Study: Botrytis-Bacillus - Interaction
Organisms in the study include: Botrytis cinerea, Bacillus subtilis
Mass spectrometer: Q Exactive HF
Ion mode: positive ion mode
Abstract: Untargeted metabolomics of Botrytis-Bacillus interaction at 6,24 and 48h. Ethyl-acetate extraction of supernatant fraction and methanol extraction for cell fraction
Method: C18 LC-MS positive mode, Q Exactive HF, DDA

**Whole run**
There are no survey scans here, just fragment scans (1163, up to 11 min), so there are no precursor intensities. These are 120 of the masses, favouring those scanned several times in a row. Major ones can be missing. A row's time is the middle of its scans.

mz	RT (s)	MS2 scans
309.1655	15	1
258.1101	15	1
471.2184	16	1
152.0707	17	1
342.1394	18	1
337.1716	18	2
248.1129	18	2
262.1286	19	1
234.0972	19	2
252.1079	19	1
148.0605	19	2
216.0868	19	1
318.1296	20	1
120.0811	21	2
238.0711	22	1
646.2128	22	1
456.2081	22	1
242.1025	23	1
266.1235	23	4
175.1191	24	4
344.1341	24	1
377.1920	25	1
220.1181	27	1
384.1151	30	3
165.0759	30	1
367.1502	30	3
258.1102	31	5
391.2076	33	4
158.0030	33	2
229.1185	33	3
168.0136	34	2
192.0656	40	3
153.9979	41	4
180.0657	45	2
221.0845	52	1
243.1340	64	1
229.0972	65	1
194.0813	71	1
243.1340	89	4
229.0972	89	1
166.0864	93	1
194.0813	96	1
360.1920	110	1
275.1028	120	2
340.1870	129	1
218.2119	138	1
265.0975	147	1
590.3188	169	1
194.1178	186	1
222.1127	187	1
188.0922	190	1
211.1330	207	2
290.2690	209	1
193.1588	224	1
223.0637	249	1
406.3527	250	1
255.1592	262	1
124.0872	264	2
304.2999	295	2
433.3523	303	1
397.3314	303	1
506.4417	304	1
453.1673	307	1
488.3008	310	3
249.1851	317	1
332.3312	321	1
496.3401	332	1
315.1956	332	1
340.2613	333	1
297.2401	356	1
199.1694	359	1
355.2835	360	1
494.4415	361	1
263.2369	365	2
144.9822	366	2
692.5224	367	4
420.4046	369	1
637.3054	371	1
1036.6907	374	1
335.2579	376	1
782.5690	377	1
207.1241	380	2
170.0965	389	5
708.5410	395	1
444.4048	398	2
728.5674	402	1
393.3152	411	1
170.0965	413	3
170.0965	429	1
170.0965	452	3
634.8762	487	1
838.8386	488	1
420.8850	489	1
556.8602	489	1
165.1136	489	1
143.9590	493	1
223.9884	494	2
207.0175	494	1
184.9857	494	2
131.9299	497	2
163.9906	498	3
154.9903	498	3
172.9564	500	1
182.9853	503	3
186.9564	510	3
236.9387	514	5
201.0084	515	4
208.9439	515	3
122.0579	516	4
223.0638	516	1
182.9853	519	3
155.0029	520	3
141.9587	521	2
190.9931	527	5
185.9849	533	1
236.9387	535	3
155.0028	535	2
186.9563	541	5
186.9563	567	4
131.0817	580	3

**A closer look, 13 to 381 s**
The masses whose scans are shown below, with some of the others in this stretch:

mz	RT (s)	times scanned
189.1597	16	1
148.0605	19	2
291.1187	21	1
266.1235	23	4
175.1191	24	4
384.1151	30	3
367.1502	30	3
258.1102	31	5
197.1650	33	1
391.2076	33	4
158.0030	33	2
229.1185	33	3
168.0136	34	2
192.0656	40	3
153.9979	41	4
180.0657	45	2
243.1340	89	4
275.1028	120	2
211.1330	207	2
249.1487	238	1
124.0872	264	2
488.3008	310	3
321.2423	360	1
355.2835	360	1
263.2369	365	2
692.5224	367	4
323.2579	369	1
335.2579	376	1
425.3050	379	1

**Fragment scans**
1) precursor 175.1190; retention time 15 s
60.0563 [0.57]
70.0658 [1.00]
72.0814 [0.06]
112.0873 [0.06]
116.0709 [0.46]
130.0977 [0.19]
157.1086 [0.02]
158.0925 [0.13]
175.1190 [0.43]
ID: The ion is C6H15N4O2+. Confidence 1.00. Class: Carboxylic acids and derivatives.
Assigned peaks:
70.0658 C4H8N+
72.0814 C4H10N+
112.0873 C5H10N3+
116.0709 C5H10NO2+
130.0977 C5H12N3O+
158.0925 C6H12N3O2+
175.1190 C6H15N4O2+ precursor

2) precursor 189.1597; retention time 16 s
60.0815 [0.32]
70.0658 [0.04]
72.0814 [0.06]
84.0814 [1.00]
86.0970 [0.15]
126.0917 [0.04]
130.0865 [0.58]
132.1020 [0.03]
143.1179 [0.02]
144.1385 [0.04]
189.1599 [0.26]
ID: The ion is C9H21N2O2+. Confidence 1.00. Class: Carboxylic acids and derivatives.
Assigned peaks:
60.0815 C3H10N+
70.0658 C4H8N+
72.0814 C4H10N+
84.0814 C5H10N+
86.0970 C5H12N+
126.0917 C7H12NO+
130.0865 C6H12NO2+
189.1599 C9H21N2O2+ precursor

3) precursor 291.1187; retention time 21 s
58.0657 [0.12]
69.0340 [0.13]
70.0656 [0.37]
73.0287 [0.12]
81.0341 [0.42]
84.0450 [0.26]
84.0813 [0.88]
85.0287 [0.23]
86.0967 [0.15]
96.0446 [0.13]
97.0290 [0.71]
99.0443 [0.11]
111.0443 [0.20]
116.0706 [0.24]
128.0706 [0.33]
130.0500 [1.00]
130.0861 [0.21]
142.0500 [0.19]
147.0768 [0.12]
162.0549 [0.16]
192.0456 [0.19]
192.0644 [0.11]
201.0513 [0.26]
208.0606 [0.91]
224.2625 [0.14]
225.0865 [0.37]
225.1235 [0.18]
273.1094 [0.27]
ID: Tentative composition C11H19N2O7+. Confidence 0.81.
Assigned peaks:
58.0657 C3H8N+
69.0340 C4H5O+
70.0656 C4H8N+
73.0287 C3H5O2+
81.0341 C5H5O+
84.0450 C4H6NO+
84.0813 C5H10N+
85.0287 C4H5O2+
86.0967 C5H12N+
96.0446 C5H6NO+
97.0290 C5H5O2+
99.0443 C5H7O2+
111.0443 C6H7O2+
116.0706 C5H10NO2+
128.0706 C6H10NO2+
130.0500 C5H8NO3+
130.0861 C6H12NO2+
142.0500 C6H8NO3+
147.0768 C5H11N2O3+
162.0549 C9H8NO2+
201.0513 C7H9N2O5+
208.0606 C10H10NO4+
225.0865 C10H13N2O4+
273.1094 C11H17N2O6+

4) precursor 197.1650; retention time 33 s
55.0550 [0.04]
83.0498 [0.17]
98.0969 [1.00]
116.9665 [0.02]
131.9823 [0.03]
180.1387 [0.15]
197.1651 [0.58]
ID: The ion is C11H21N2O+. Confidence 1.00.
Assigned peaks:
55.0550 C4H7+
83.0498 C5H7O+
98.0969 C6H12N+
180.1387 C11H18NO+
197.1651 C11H21N2O+ precursor

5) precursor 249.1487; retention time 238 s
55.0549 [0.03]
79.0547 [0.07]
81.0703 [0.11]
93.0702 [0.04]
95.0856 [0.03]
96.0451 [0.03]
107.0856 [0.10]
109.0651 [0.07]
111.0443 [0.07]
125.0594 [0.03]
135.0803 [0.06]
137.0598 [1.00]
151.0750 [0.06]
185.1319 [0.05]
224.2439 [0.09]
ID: The ion is C15H21O3+. Confidence 1.00.
Assigned peaks:
79.0547 C6H7+
81.0703 C6H9+
107.0856 C8H11+
109.0651 C7H9O+
111.0443 C6H7O2+
135.0803 C9H11O+
137.0598 C8H9O2+
151.0750 C9H11O2+

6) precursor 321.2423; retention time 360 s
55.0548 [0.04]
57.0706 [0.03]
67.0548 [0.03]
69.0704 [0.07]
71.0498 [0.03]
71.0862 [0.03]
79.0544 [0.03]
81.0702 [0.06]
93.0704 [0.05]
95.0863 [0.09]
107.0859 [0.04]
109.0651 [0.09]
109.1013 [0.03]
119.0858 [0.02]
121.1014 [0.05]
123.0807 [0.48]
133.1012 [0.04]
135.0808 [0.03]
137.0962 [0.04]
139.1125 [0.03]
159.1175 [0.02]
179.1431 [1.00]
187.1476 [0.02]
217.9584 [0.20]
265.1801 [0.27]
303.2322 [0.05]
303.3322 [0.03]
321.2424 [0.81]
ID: The ion is C20H33O3+. Confidence 1.00.
Assigned peaks:
55.0548 C4H7+
69.0704 C5H9+
81.0702 C6H9+
93.0704 C7H9+
95.0863 C7H11+
107.0859 C8H11+
109.0651 C7H9O+
121.1014 C9H13+
123.0807 C8H11O+
133.1012 C10H13+
179.1431 C12H19O+
265.1801 C16H25O3+
303.2322 C20H31O2+
321.2424 C20H33O3+ precursor

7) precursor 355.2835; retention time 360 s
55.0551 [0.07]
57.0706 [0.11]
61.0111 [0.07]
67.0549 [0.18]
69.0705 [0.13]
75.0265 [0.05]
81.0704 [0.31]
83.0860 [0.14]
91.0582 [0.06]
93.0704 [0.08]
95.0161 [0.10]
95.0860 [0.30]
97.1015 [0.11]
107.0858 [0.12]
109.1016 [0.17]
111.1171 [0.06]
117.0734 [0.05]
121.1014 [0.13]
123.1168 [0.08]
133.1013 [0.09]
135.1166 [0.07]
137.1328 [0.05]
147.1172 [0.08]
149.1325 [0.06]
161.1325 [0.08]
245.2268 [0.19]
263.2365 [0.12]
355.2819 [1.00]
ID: [M+H]+ of C21H38O4. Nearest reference: MG 18:2; the fit is partial. Double-bond position and branching are not determined. Compound class: monoacylglycerol.
Assigned peaks:
81.0704 C6H9+
83.0860 C6H11+
93.0704 C7H9+
95.0860 C7H11+
97.1015 C7H13+
107.0858 C8H11+
109.1016 C8H13+
111.1171 C8H15+
121.1014 C9H13+
123.1168 C9H15+
133.1013 C10H13+
135.1166 C10H15+
137.1328 C10H17+
147.1172 C11H15+
149.1325 C11H17+
161.1325 C12H17+
245.2268 C18H29+
263.2365 C18H31O+
355.2819 C21H39O4+ precursor

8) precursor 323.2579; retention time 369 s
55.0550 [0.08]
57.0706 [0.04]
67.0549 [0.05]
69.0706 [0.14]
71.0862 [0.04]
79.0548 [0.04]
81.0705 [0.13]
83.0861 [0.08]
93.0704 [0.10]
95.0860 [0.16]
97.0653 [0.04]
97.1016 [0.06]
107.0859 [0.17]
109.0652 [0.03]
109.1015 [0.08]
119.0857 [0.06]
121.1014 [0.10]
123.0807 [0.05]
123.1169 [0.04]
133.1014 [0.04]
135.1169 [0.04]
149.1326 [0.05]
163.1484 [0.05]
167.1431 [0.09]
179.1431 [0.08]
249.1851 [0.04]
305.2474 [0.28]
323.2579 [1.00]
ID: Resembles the [M+H]+ spectrum of FA 18:3;O (m/z 295.2268); the precursor differs by +C2H4. So [M+H]+ of C20H34O3. Suggests C2H4 more (chain two carbons longer, or two methyls). The formula is firmer than the structure.
Assigned peaks:
55.0550 C4H7+
57.0706 C4H9+
67.0549 C5H7+
69.0706 C5H9+
71.0862 C5H11+
79.0548 C6H7+
81.0705 C6H9+
83.0861 C6H11+
93.0704 C7H9+
95.0860 C7H11+
97.0653 C6H9O+
97.1016 C7H13+
107.0859 C8H11+
109.0652 C7H9O+
109.1015 C8H13+
119.0857 C9H11+
121.1014 C9H13+
123.0807 C8H11O+
123.1169 C9H15+
133.1014 C10H13+
135.1169 C10H15+
149.1326 C11H17+
163.1484 C12H19+
179.1431 C12H19O+
305.2474 C20H33O2+
323.2579 C20H35O3+ precursor

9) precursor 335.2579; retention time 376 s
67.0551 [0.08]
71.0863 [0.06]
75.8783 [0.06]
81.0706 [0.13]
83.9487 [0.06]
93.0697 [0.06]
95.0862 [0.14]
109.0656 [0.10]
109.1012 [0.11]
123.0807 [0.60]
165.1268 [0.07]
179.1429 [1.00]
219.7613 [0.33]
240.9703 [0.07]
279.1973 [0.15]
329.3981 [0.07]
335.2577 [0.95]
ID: The ion is C21H35O3+. Confidence 0.99.
Assigned peaks:
67.0551 C5H7+
71.0863 C5H11+
81.0706 C6H9+
93.0697 C7H9+
95.0862 C7H11+
109.0656 C7H9O+
109.1012 C8H13+
123.0807 C8H11O+
165.1268 C11H17O+
179.1429 C12H19O+
335.2577 C21H35O3+ precursor

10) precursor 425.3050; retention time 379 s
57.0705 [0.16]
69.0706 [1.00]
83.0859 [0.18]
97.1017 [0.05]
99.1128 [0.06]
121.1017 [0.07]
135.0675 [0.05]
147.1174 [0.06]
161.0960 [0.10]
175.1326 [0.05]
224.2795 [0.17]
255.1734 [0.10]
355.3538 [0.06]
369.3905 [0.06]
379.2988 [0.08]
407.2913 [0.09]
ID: The ion is C28H41O3+. Confidence 0.96.
Assigned peaks:
57.0705 C4H9+
69.0706 C5H9+
83.0859 C6H11+
97.1017 C7H13+
121.1017 C9H13+
147.1174 C11H15+
161.0960 C11H13O+
175.1326 C9H19O3+
Candidates for C28H40O3 [M+H]+, with the chance of each:
Herbarulide, CC(C)C(C)C=CC(C)C1CCC2C3=CC(=O)OC4=CC(=O)CCC4(C)C3CCC21C (11%)
not listed (89%)

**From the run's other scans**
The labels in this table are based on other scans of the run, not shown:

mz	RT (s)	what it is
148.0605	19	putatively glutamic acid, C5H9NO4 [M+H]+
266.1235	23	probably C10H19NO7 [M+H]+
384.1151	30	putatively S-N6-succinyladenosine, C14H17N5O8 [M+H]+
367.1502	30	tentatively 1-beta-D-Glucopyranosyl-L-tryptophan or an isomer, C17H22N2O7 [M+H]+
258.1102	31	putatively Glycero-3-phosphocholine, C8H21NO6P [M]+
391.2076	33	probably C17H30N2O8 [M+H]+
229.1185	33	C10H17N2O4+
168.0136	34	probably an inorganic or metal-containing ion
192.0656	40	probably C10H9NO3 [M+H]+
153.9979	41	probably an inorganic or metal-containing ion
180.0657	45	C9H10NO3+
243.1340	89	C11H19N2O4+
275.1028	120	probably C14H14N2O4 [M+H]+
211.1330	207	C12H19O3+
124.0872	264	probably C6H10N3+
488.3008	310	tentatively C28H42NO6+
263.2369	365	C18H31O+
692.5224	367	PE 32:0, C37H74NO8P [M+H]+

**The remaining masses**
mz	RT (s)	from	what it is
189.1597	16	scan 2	C9H21N2O2+
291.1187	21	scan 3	tentatively C11H19N2O7+
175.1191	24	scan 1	C6H15N4O2+
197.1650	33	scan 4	C11H21N2O+
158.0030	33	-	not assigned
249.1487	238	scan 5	C15H21O3+
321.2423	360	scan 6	C20H33O3+
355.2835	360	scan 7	tentatively MG 18:2 or an isomer, C21H38O4 [M+H]+
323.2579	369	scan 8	probably C20H34O3 [M+H]+
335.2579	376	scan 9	C21H35O3+
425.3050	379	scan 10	C28H41O3+